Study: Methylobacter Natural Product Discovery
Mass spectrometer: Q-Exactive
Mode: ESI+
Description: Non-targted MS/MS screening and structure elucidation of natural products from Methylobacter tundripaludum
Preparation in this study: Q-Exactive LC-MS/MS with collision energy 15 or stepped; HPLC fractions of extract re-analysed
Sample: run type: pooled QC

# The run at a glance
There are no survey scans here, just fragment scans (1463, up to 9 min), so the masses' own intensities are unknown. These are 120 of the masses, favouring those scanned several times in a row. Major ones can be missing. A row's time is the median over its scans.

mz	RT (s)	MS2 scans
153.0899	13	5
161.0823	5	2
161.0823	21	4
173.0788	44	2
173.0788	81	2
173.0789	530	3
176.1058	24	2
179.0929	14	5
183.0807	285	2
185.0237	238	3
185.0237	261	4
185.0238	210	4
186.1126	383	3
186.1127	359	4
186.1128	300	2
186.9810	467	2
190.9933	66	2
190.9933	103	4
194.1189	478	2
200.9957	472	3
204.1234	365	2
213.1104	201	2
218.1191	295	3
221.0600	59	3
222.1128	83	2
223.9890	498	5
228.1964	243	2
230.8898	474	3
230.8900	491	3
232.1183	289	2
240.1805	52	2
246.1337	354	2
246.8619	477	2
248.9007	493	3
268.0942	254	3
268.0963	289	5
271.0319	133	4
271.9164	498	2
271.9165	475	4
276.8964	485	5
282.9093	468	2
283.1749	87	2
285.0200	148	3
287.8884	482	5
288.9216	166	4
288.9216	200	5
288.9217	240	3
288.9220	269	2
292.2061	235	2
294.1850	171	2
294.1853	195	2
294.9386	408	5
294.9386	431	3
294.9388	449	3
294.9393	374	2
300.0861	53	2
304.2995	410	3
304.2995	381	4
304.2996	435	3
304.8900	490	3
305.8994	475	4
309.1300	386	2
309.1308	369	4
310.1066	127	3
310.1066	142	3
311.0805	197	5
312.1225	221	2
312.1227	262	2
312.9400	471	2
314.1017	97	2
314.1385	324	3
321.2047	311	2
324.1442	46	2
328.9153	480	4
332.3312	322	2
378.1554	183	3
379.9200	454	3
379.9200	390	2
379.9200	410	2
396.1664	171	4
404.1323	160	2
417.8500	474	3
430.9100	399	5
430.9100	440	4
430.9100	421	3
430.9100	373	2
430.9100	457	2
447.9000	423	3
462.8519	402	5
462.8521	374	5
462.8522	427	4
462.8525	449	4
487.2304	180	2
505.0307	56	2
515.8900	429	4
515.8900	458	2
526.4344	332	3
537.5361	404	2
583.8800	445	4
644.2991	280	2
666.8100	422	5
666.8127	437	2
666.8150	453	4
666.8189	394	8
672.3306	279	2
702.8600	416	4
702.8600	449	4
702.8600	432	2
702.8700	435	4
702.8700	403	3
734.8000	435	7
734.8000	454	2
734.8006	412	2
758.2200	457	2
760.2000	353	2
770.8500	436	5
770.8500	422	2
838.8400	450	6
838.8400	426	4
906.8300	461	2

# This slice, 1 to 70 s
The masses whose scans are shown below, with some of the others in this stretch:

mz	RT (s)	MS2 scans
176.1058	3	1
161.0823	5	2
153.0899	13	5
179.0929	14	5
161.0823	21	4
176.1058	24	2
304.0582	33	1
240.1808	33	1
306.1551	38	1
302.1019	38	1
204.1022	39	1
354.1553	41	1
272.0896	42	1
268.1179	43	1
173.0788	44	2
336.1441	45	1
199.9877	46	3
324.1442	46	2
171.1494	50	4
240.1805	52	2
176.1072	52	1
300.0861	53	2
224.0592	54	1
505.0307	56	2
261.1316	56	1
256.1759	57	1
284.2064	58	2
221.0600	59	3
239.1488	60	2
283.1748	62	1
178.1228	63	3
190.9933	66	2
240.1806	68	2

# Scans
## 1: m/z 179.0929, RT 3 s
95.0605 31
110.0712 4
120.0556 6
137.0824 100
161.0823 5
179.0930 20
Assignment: The ion is C8H11N4O+.
Peaks:
- m/z 179.0930 precursor
- m/z 161.0823 C8H9N4+ loss of H2O
- m/z 137.0824 C6H9N4+ loss of C2H2O
- m/z 120.0556 C6H6N3+ loss of C2H5NO
- m/z 110.0712 C5H8N3+ loss of C3H3NO
- m/z 95.0605 C5H7N2+ loss of C3H4N2O

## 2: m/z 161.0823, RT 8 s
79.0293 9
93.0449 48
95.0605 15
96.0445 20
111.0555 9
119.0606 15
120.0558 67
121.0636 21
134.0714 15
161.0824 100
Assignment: The ion is C8H9N4+.
Peaks:
- m/z 161.0824 precursor
- m/z 134.0714 C7H8N3+ loss of HCN
- m/z 121.0636 C6H7N3+•
- m/z 120.0558 C6H6N3+ loss of C2H3N
- m/z 119.0606 C7H7N2+ loss of CH2N2
- m/z 95.0605 C5H7N2+ loss of C3H2N2
- m/z 93.0449 C5H5N2+ loss of C3H4N2
- m/z 79.0293 C4H3N2+ loss of C4H6N2

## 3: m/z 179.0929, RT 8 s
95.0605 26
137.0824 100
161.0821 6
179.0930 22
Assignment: The ion is C8H11N4O+.
Peaks:
- m/z 179.0930 precursor
- m/z 161.0821 C8H9N4+ loss of H2O
- m/z 137.0824 C6H9N4+ loss of C2H2O
- m/z 95.0605 C5H7N2+ loss of C3H4N2O

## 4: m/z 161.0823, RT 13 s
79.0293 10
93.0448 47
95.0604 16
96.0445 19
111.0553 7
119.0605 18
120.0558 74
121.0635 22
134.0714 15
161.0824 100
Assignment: The ion is C8H9N4+.
Peaks:
- m/z 161.0824 precursor
- m/z 134.0714 C7H8N3+ loss of HCN
- m/z 121.0635 C6H7N3+•
- m/z 120.0558 C6H6N3+ loss of C2H3N
- m/z 119.0605 C7H7N2+ loss of CH2N2
- m/z 95.0604 C5H7N2+ loss of C3H2N2
- m/z 93.0448 C5H5N2+ loss of C3H4N2
- m/z 79.0293 C4H3N2+ loss of C4H6N2

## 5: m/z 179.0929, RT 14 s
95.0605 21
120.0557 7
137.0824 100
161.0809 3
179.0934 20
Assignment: Ion C8H11N4O+, likely [M+H]+ of C8H10N4O; structure open.
Peaks:
- m/z 179.0934 precursor
- m/z 137.0824 C6H9N4+ loss of C2H2O
- m/z 120.0557 C6H6N3+ loss of C2H5NO
- m/z 95.0605 C5H7N2+ loss of C3H4N2O

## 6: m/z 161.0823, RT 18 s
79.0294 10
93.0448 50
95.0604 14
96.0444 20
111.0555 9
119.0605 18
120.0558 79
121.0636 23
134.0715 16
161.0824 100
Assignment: The ion is C8H9N4+.
Peaks:
- m/z 161.0824 precursor
- m/z 134.0715 C7H8N3+ loss of HCN
- m/z 121.0636 C6H7N3+•
- m/z 120.0558 C6H6N3+ loss of C2H3N
- m/z 119.0605 C7H7N2+ loss of CH2N2
- m/z 95.0604 C5H7N2+ loss of C3H2N2
- m/z 93.0448 C5H5N2+ loss of C3H4N2
- m/z 79.0294 C4H3N2+ loss of C4H6N2

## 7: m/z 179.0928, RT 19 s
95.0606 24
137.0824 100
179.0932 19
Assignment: The ion is C8H11N4O+.
Peaks:
- m/z 179.0932 precursor
- m/z 137.0824 C6H9N4+ loss of C2H2O
- m/z 95.0606 C5H7N2+ loss of C3H4N2O

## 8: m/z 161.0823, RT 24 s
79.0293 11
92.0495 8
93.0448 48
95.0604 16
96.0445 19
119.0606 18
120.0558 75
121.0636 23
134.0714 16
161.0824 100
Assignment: The ion is C8H9N4+.
Peaks:
- m/z 161.0824 precursor
- m/z 134.0714 C7H8N3+ loss of HCN
- m/z 121.0636 C6H7N3+•
- m/z 120.0558 C6H6N3+ loss of C2H3N
- m/z 119.0606 C7H7N2+ loss of CH2N2
- m/z 95.0604 C5H7N2+ loss of C3H2N2
- m/z 93.0448 C5H5N2+ loss of C3H4N2
- m/z 92.0495 C6H6N+ loss of C2H3N3
- m/z 79.0293 C4H3N2+ loss of C4H6N2

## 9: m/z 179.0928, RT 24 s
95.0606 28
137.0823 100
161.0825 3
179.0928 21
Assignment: Ion C8H11N4O+, likely [M+H]+ of C8H10N4O; structure open.
Peaks:
- m/z 179.0928 precursor
- m/z 137.0823 C6H9N4+ loss of C2H2O
- m/z 95.0606 C5H7N2+ loss of C3H4N2O

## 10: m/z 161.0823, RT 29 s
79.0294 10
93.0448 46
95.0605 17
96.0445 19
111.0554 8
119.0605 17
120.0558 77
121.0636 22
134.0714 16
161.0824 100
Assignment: The ion is C8H9N4+.
Peaks:
- m/z 161.0824 precursor
- m/z 134.0714 C7H8N3+ loss of HCN
- m/z 121.0636 C6H7N3+•
- m/z 120.0558 C6H6N3+ loss of C2H3N
- m/z 119.0605 C7H7N2+ loss of CH2N2
- m/z 95.0605 C5H7N2+ loss of C3H2N2
- m/z 93.0448 C5H5N2+ loss of C3H4N2
- m/z 79.0294 C4H3N2+ loss of C4H6N2

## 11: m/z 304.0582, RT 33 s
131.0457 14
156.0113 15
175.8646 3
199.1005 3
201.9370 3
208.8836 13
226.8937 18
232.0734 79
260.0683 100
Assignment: Ion C16H11NNaO4+, likely [M+Na]+ of C16H11NO4; structure open.
Peaks:
- m/z 260.0683 C15H11NNaO2+ loss of CO2
- m/z 232.0734 C14H11NNaO+ loss of C2O3

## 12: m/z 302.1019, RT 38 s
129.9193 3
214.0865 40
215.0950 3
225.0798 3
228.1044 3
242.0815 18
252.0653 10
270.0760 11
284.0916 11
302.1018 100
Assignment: Ion C16H16NO5+, likely [M+H]+ of C16H15NO5; structure open.
Peaks:
- m/z 302.1018 precursor
- m/z 284.0916 C16H14NO4+ loss of H2O
- m/z 270.0760 C15H12NO4+ loss of CH4O
- m/z 252.0653 C15H10NO3+
- m/z 242.0815 C14H12NO3+ loss of C2H4O2
- m/z 214.0865 C13H12NO2+ loss of C3H4O3

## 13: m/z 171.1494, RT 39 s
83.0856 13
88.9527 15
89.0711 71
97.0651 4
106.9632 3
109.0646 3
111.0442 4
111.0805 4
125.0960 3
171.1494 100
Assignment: Ion C9H19N2O+, likely [M+H]+ of C9H18N2O; structure open.
Peaks:
- m/z 171.1494 precursor
- m/z 125.0960 C8H13O+ loss of CH6N2
- m/z 111.0805 C7H11O+ loss of C2H8N2
- m/z 97.0651 C6H9O+ loss of C3H10N2
- m/z 89.0711 C3H9N2O+ loss of C6H10
- m/z 83.0856 C6H11+ loss of C3H8N2O

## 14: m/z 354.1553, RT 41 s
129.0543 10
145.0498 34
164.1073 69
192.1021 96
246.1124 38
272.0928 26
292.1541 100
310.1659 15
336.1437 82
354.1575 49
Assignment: Ion C17H24NO7+, likely [M+H]+ of C17H23NO7; structure open.
Peaks:
- m/z 354.1575 precursor
- m/z 336.1437 C17H22NO6+ loss of H2O
- m/z 310.1659 C16H24NO5+ loss of CO2
- m/z 292.1541 C16H22NO4+ loss of CH2O3
- m/z 272.0928 C15H14NO4+
- m/z 246.1124 C14H16NO3+
- m/z 192.1021 C11H14NO2+
- m/z 164.1073 C10H14NO+
- m/z 145.0498 C6H9O4+
- m/z 129.0543 C6H9O3+

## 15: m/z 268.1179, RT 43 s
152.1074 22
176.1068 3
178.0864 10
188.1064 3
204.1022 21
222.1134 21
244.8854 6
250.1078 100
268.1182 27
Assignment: Ion C13H18NO5+, likely [M+H]+ of C13H17NO5; structure open.
Peaks:
- m/z 268.1182 precursor
- m/z 250.1078 C13H16NO4+ loss of H2O
- m/z 222.1134 C12H16NO3+ loss of CH2O2
- m/z 204.1022 C12H14NO2+ loss of CH2O2 + H2O
- m/z 178.0864 C10H12NO2+ loss of C3H6O3
- m/z 152.1074 C9H14NO+

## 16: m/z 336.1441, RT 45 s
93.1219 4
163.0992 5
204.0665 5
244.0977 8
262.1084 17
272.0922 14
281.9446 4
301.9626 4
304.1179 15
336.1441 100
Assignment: The ion is C17H22NO6+. This ion alone may not settle the call.
Peaks:
- m/z 336.1441 precursor
- m/z 304.1179 C16H18NO5+ loss of CH4O
- m/z 272.0922 C15H14NO4+
- m/z 262.1084 C14H16NO4+ loss of C3H6O2
- m/z 244.0977 C14H14NO3+ loss of C3H8O3
- m/z 204.0665 C11H10NO3+
- m/z 163.0992 C10H13NO+•

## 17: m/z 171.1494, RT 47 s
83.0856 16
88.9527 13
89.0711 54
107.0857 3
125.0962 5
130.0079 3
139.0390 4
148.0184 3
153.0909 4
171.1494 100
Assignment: Ion C9H19N2O+, likely [M+H]+ of C9H18N2O; structure open.
Peaks:
- m/z 171.1494 precursor
- m/z 125.0962 C8H13O+ loss of CH6N2
- m/z 107.0857 C8H11+
- m/z 89.0711 C3H9N2O+ loss of C6H10
- m/z 83.0856 C6H11+ loss of C3H8N2O

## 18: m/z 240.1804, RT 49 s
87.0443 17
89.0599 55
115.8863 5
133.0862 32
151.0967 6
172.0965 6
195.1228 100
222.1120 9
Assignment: Ion C10H26NO5+, likely [M+NH4]+ of C10H22O5; structure open. Class: Organooxygen compounds.
Peaks:
- m/z 195.1228 C8H19O5+ loss of C2H7N
- m/z 151.0967 C6H15O4+ loss of C4H11NO
- m/z 89.0599 C4H9O2+
- m/z 87.0443 C4H7O2+
Possible structures for C10H22O5 [M+NH4]+ (probability):
- 3,6,9,12-Tetraoxatetradecan-1-ol, CCOCCOCCOCCOCCO, p=0.43
- something else, p=0.57

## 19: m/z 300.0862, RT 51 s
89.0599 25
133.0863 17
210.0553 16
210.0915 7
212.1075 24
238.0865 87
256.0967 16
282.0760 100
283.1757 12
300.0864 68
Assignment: Ion C16H14NO5+, likely [M+H]+ of C16H13NO5; structure open.
Peaks:
- m/z 300.0864 precursor
- m/z 282.0760 C16H12NO4+ loss of H2O
- m/z 256.0967 C15H14NO3+ loss of CO2
- m/z 238.0865 C15H12NO2+ loss of CH2O3
- m/z 212.1075 C14H14NO+ loss of C2O4
- m/z 210.0915 C14H12NO+ loss of C2H2O4
- m/z 210.0553 C13H8NO2+ loss of C3H6O3

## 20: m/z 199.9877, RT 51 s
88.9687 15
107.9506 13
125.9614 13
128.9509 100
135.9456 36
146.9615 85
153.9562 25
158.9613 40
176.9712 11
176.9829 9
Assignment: Reads as inorganic or metal-containing ion.

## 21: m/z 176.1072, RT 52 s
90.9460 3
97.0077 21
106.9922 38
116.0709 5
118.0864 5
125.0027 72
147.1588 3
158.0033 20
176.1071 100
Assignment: Formula: undetermined. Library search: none.

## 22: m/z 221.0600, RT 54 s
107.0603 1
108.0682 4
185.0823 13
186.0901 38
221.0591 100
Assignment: Ion C10H10ClN4+, likely [M+H]+ of C10H9ClN4; structure open. This scan alone may not settle the call.
Peaks:
- m/z 221.0591 precursor
- m/z 186.0901 C10H10N4+•
- m/z 185.0823 C10H9N4+ loss of HCl
Possible structures for C10H9ClN4 [M+H]+ (probability):
- 4-N-(6-chloropyridazin-3-yl)benzene-1,4-diamine, Nc1ccc(Nc2ccc(Cl)nn2)cc1, p=0.23
- 4-N-(5-chloropyrimidin-2-yl)benzene-1,4-diamine, Nc1ccc(Nc2ncc(Cl)cn2)cc1, p=0.03
- Nc1ccc(Nc2nccc(Cl)n2)cc1 (in silico), p=0.03
- something else, p=0.71

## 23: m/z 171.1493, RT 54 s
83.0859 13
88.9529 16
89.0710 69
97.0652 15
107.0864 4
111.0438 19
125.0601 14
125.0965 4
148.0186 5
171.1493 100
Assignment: Ion C9H19N2O+, likely [M+H]+ of C9H18N2O; structure open.
Peaks:
- m/z 171.1493 precursor
- m/z 125.0965 C8H13O+ loss of CH6N2
- m/z 107.0864 C8H11+
- m/z 97.0652 C6H9O+ loss of C3H10N2
- m/z 89.0710 C3H9N2O+ loss of C6H10
- m/z 83.0859 C6H11+ loss of C3H8N2O

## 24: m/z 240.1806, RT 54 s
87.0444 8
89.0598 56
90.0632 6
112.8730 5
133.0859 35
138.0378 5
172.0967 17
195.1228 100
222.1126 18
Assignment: [M+NH4]+ of C10H22O5; best candidate, uncertain: 3,6,9,12-Tetraoxatetradecan-1-ol, CCOCCOCCOCCOCCO. Class: Organooxygen compounds.
Peaks:
- m/z 195.1228 C8H19O5+ loss of C2H7N
- m/z 89.0598 C4H9O2+
- m/z 87.0444 C4H7O2+
Possible structures for C10H22O5 [M+NH4]+ (probability):
- 3,6,9,12-Tetraoxatetradecan-1-ol, CCOCCOCCOCCOCCO, p=0.58
- something else, p=0.42

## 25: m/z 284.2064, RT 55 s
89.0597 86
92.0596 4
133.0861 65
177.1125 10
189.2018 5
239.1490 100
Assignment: Ion C12H30NO6+, likely [M+NH4]+ of C12H26O6; structure open. Class: Organooxygen compounds.
Peaks:
- m/z 239.1490 C10H23O6+ loss of C2H7N
- m/z 133.0861 C6H13O3+
- m/z 89.0597 C4H9O2+
Possible structures for C12H26O6 [M+NH4]+ (probability):
- 3,6,9,12,15-Pentaoxaheptadecan-1-ol, CCOCCOCCOCCOCCOCCO, p=0.40
- something else, p=0.60

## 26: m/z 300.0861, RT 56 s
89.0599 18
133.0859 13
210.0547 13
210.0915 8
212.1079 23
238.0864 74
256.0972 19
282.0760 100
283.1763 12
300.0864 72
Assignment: Ion C16H14NO5+, likely [M+H]+ of C16H13NO5; structure open.
Peaks:
- m/z 300.0864 precursor
- m/z 282.0760 C16H12NO4+ loss of H2O
- m/z 256.0972 C15H14NO3+ loss of CO2
- m/z 238.0864 C15H12NO2+ loss of CH2O3
- m/z 212.1079 C14H14NO+ loss of C2O4
- m/z 210.0915 C14H12NO+ loss of C2H2O4
- m/z 210.0547 C13H8NO2+ loss of C3H6O3

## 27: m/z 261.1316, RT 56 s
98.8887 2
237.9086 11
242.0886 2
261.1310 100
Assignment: The ion is C10H22NaO6+. This ion alone may not settle the call.

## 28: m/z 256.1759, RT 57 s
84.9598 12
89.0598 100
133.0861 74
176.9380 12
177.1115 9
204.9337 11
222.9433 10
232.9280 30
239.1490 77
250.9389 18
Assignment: Likely pentaethylene glycol, OCCOCCOCCOCCOCCO or a close isomer (C10H22O6, [M+NH4]+). Class: Organooxygen compounds.
Peaks:
- m/z 239.1490 C10H23O6+ loss of NH3
- m/z 177.1115 C8H17O4+
- m/z 133.0861 C6H13O3+
- m/z 89.0598 C4H9O2+
Possible structures for C10H22O6 [M+NH4]+ (probability):
- pentaethylene glycol, OCCOCCOCCOCCOCCO, p=0.41
- something else, p=0.59

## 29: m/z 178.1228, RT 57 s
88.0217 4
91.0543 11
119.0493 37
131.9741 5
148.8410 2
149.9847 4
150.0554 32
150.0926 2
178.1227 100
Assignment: The ion is C11H16NO+.
Peaks:
- m/z 178.1227 precursor
- m/z 119.0493 C8H7O+ loss of C3H9N
- m/z 91.0543 C7H7+ loss of C4H9NO
Possible structures for C11H16NO [M]+ (probability):
- [(E)-2-(4-hydroxyphenyl)ethenyl]-trimethylazanium, C[N+](C)(C)C=Cc1ccc(O)cc1, p=0.12
- trimethyl(phenacyl)azanium, C[N+](C)(C)CC(=O)c1ccccc1, p=0.10
- trimethyl-(4-methylbenzoyl)azanium, Cc1ccc(C(=O)[N+](C)(C)C)cc1, p=0.06
- (2-formylphenyl)methyl-trimethylazanium, C[N+](C)(C)Cc1ccccc1C=O, p=0.05
- something else, p=0.67

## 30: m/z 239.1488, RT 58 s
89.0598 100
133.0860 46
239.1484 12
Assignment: The ion is C10H23O6+. May be an in-source fragment.
Peaks:
- m/z 239.1484 precursor
- m/z 133.0860 C6H13O3+
- m/z 89.0598 C4H9O2+

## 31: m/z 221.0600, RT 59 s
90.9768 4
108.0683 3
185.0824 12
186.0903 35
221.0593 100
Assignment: Ion C10H10ClN4+, likely [M+H]+ of C10H9ClN4; structure open.
Peaks:
- m/z 221.0593 precursor
- m/z 186.0903 C10H10N4+•
- m/z 185.0824 C10H9N4+ loss of HCl
Possible structures for C10H9ClN4 [M+H]+ (probability):
- 4-N-(6-chloropyridazin-3-yl)benzene-1,4-diamine, Nc1ccc(Nc2ccc(Cl)nn2)cc1, p=0.29
- 4-N-(5-chloropyrimidin-2-yl)benzene-1,4-diamine, Nc1ccc(Nc2ncc(Cl)cn2)cc1, p=0.04
- Nc1ccc(Nc2nccc(Cl)n2)cc1 (in silico), p=0.03
- something else, p=0.64

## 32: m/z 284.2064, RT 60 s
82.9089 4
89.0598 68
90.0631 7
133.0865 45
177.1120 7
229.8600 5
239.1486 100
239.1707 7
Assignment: Ion C12H30NO6+, likely [M+NH4]+ of C12H26O6; structure open. Class: Organooxygen compounds.
Peaks:
- m/z 239.1486 C10H23O6+ loss of C2H7N
- m/z 133.0865 C6H13O3+
- m/z 89.0598 C4H9O2+
Possible structures for C12H26O6 [M+NH4]+ (probability):
- 3,6,9,12,15-Pentaoxaheptadecan-1-ol, CCOCCOCCOCCOCCOCCO, p=0.40
- something else, p=0.60

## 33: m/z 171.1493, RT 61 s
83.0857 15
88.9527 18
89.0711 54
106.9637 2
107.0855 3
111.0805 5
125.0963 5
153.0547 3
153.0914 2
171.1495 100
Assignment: Ion C9H19N2O+, likely [M+H]+ of C9H18N2O; structure open.
Peaks:
- m/z 171.1495 precursor
- m/z 125.0963 C8H13O+ loss of CH6N2
- m/z 111.0805 C7H11O+ loss of C2H8N2
- m/z 107.0855 C8H11+
- m/z 89.0711 C3H9N2O+ loss of C6H10
- m/z 83.0857 C6H11+ loss of C3H8N2O
Possible structures for C9H18N2O [M+H]+ (probability):
- 2-amino-N-cyclohexylpropanamide, CC(N)C(=O)NC1CCCCC1, p=0.04
- 2-(methylamino)-N-(1-methylcyclopentyl)acetamide, CNCC(=O)NC1(C)CCCC1, p=0.04
- 1-Cyclohexyl-3-ethylurea, CCNC(=O)NC1CCCCC1, p=0.04
- something else, p=0.88

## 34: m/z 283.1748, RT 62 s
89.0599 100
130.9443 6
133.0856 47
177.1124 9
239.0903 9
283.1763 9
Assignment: Tentatively Hexaethylene glycol, OCCOCCOCCOCCOCCOCCO or a related isomer (C12H26O7, [M+H]+).
Peaks:
- m/z 283.1763 precursor
- m/z 177.1124 C8H17O4+
- m/z 133.0856 C6H13O3+
- m/z 89.0599 C4H9O2+
Possible structures for C12H26O7 [M+H]+ (probability):
- Hexaethylene glycol, OCCOCCOCCOCCOCCOCCO, p=0.48
- something else, p=0.52

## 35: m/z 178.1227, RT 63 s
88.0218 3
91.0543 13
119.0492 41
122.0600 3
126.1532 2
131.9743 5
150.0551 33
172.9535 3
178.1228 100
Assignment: The ion is C11H16NO+.
Peaks:
- m/z 178.1228 precursor
- m/z 122.0600 C7H8NO+ loss of C4H8
- m/z 119.0492 C8H7O+ loss of C3H9N
- m/z 91.0543 C7H7+ loss of C4H9NO
Possible structures for C11H16NO [M]+ (probability):
- [(E)-2-(4-hydroxyphenyl)ethenyl]-trimethylazanium, C[N+](C)(C)C=Cc1ccc(O)cc1, p=0.12
- trimethyl(phenacyl)azanium, C[N+](C)(C)CC(=O)c1ccccc1, p=0.10
- trimethyl-(4-methylbenzoyl)azanium, Cc1ccc(C(=O)[N+](C)(C)C)cc1, p=0.06
- (2-formylphenyl)methyl-trimethylazanium, C[N+](C)(C)Cc1ccccc1C=O, p=0.05
- something else, p=0.67

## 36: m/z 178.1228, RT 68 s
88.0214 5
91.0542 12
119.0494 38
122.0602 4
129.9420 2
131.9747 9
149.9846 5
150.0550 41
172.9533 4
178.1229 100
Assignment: Best ion formula, uncertain: C11H16NO+. This spectrum alone may not be enough to confirm it.

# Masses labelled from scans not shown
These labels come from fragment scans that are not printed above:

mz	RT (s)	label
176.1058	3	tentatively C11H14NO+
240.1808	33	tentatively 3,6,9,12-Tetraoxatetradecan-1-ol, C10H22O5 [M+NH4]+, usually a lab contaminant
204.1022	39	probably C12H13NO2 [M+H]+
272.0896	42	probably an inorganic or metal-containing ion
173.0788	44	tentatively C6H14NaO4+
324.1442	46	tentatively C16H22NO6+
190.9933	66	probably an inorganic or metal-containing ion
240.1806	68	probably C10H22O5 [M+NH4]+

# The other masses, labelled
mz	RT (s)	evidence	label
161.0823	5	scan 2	C8H9N4+
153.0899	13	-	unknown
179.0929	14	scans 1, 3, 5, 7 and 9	probably C8H10N4O [M+H]+
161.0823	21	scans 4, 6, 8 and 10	C8H9N4+
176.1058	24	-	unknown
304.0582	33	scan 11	probably C16H11NO4 [M+Na]+
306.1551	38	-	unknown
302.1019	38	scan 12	probably C16H15NO5 [M+H]+
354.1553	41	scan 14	probably C17H23NO7 [M+H]+
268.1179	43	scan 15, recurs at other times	probably C13H17NO5 [M+H]+ (perhaps background, or a peak's tail)
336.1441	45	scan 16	probably C17H22NO6+
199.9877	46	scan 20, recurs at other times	probably an inorganic or metal-containing ion (perhaps background, or a peak's tail)
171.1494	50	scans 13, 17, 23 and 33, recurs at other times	probably C9H18N2O [M+H]+ (perhaps background, or a peak's tail)
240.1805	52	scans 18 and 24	tentatively 3,6,9,12-Tetraoxatetradecan-1-ol, C10H22O5 [M+NH4]+, usually a lab contaminant
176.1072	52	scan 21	unknown
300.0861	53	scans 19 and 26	probably C16H13NO5 [M+H]+
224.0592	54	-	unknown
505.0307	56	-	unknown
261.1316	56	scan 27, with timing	probably [M+Na]+ of the molecule that gives 256.1759 (likely pentaethylene glycol or an isomer), usually a lab contaminant
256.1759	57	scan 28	likely pentaethylene glycol or an isomer, C10H22O6 [M+NH4]+, usually a lab contaminant
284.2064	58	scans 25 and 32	probably C12H26O6 [M+NH4]+
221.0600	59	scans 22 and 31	probably C10H9ClN4 [M+H]+
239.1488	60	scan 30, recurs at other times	C10H23O6+ (perhaps background, or a peak's tail)
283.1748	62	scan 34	tentatively Hexaethylene glycol or an isomer, C12H26O7 [M+H]+, usually a lab contaminant
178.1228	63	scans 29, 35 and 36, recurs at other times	C11H16NO+ (perhaps background, or a peak's tail)

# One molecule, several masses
- At 57 s, 2 masses probably come from one molecule, likely pentaethylene glycol or an isomer (C10H22O6), usually a lab contaminant: 256.1759 [M+NH4]+ and 261.1316 [M+Na]+.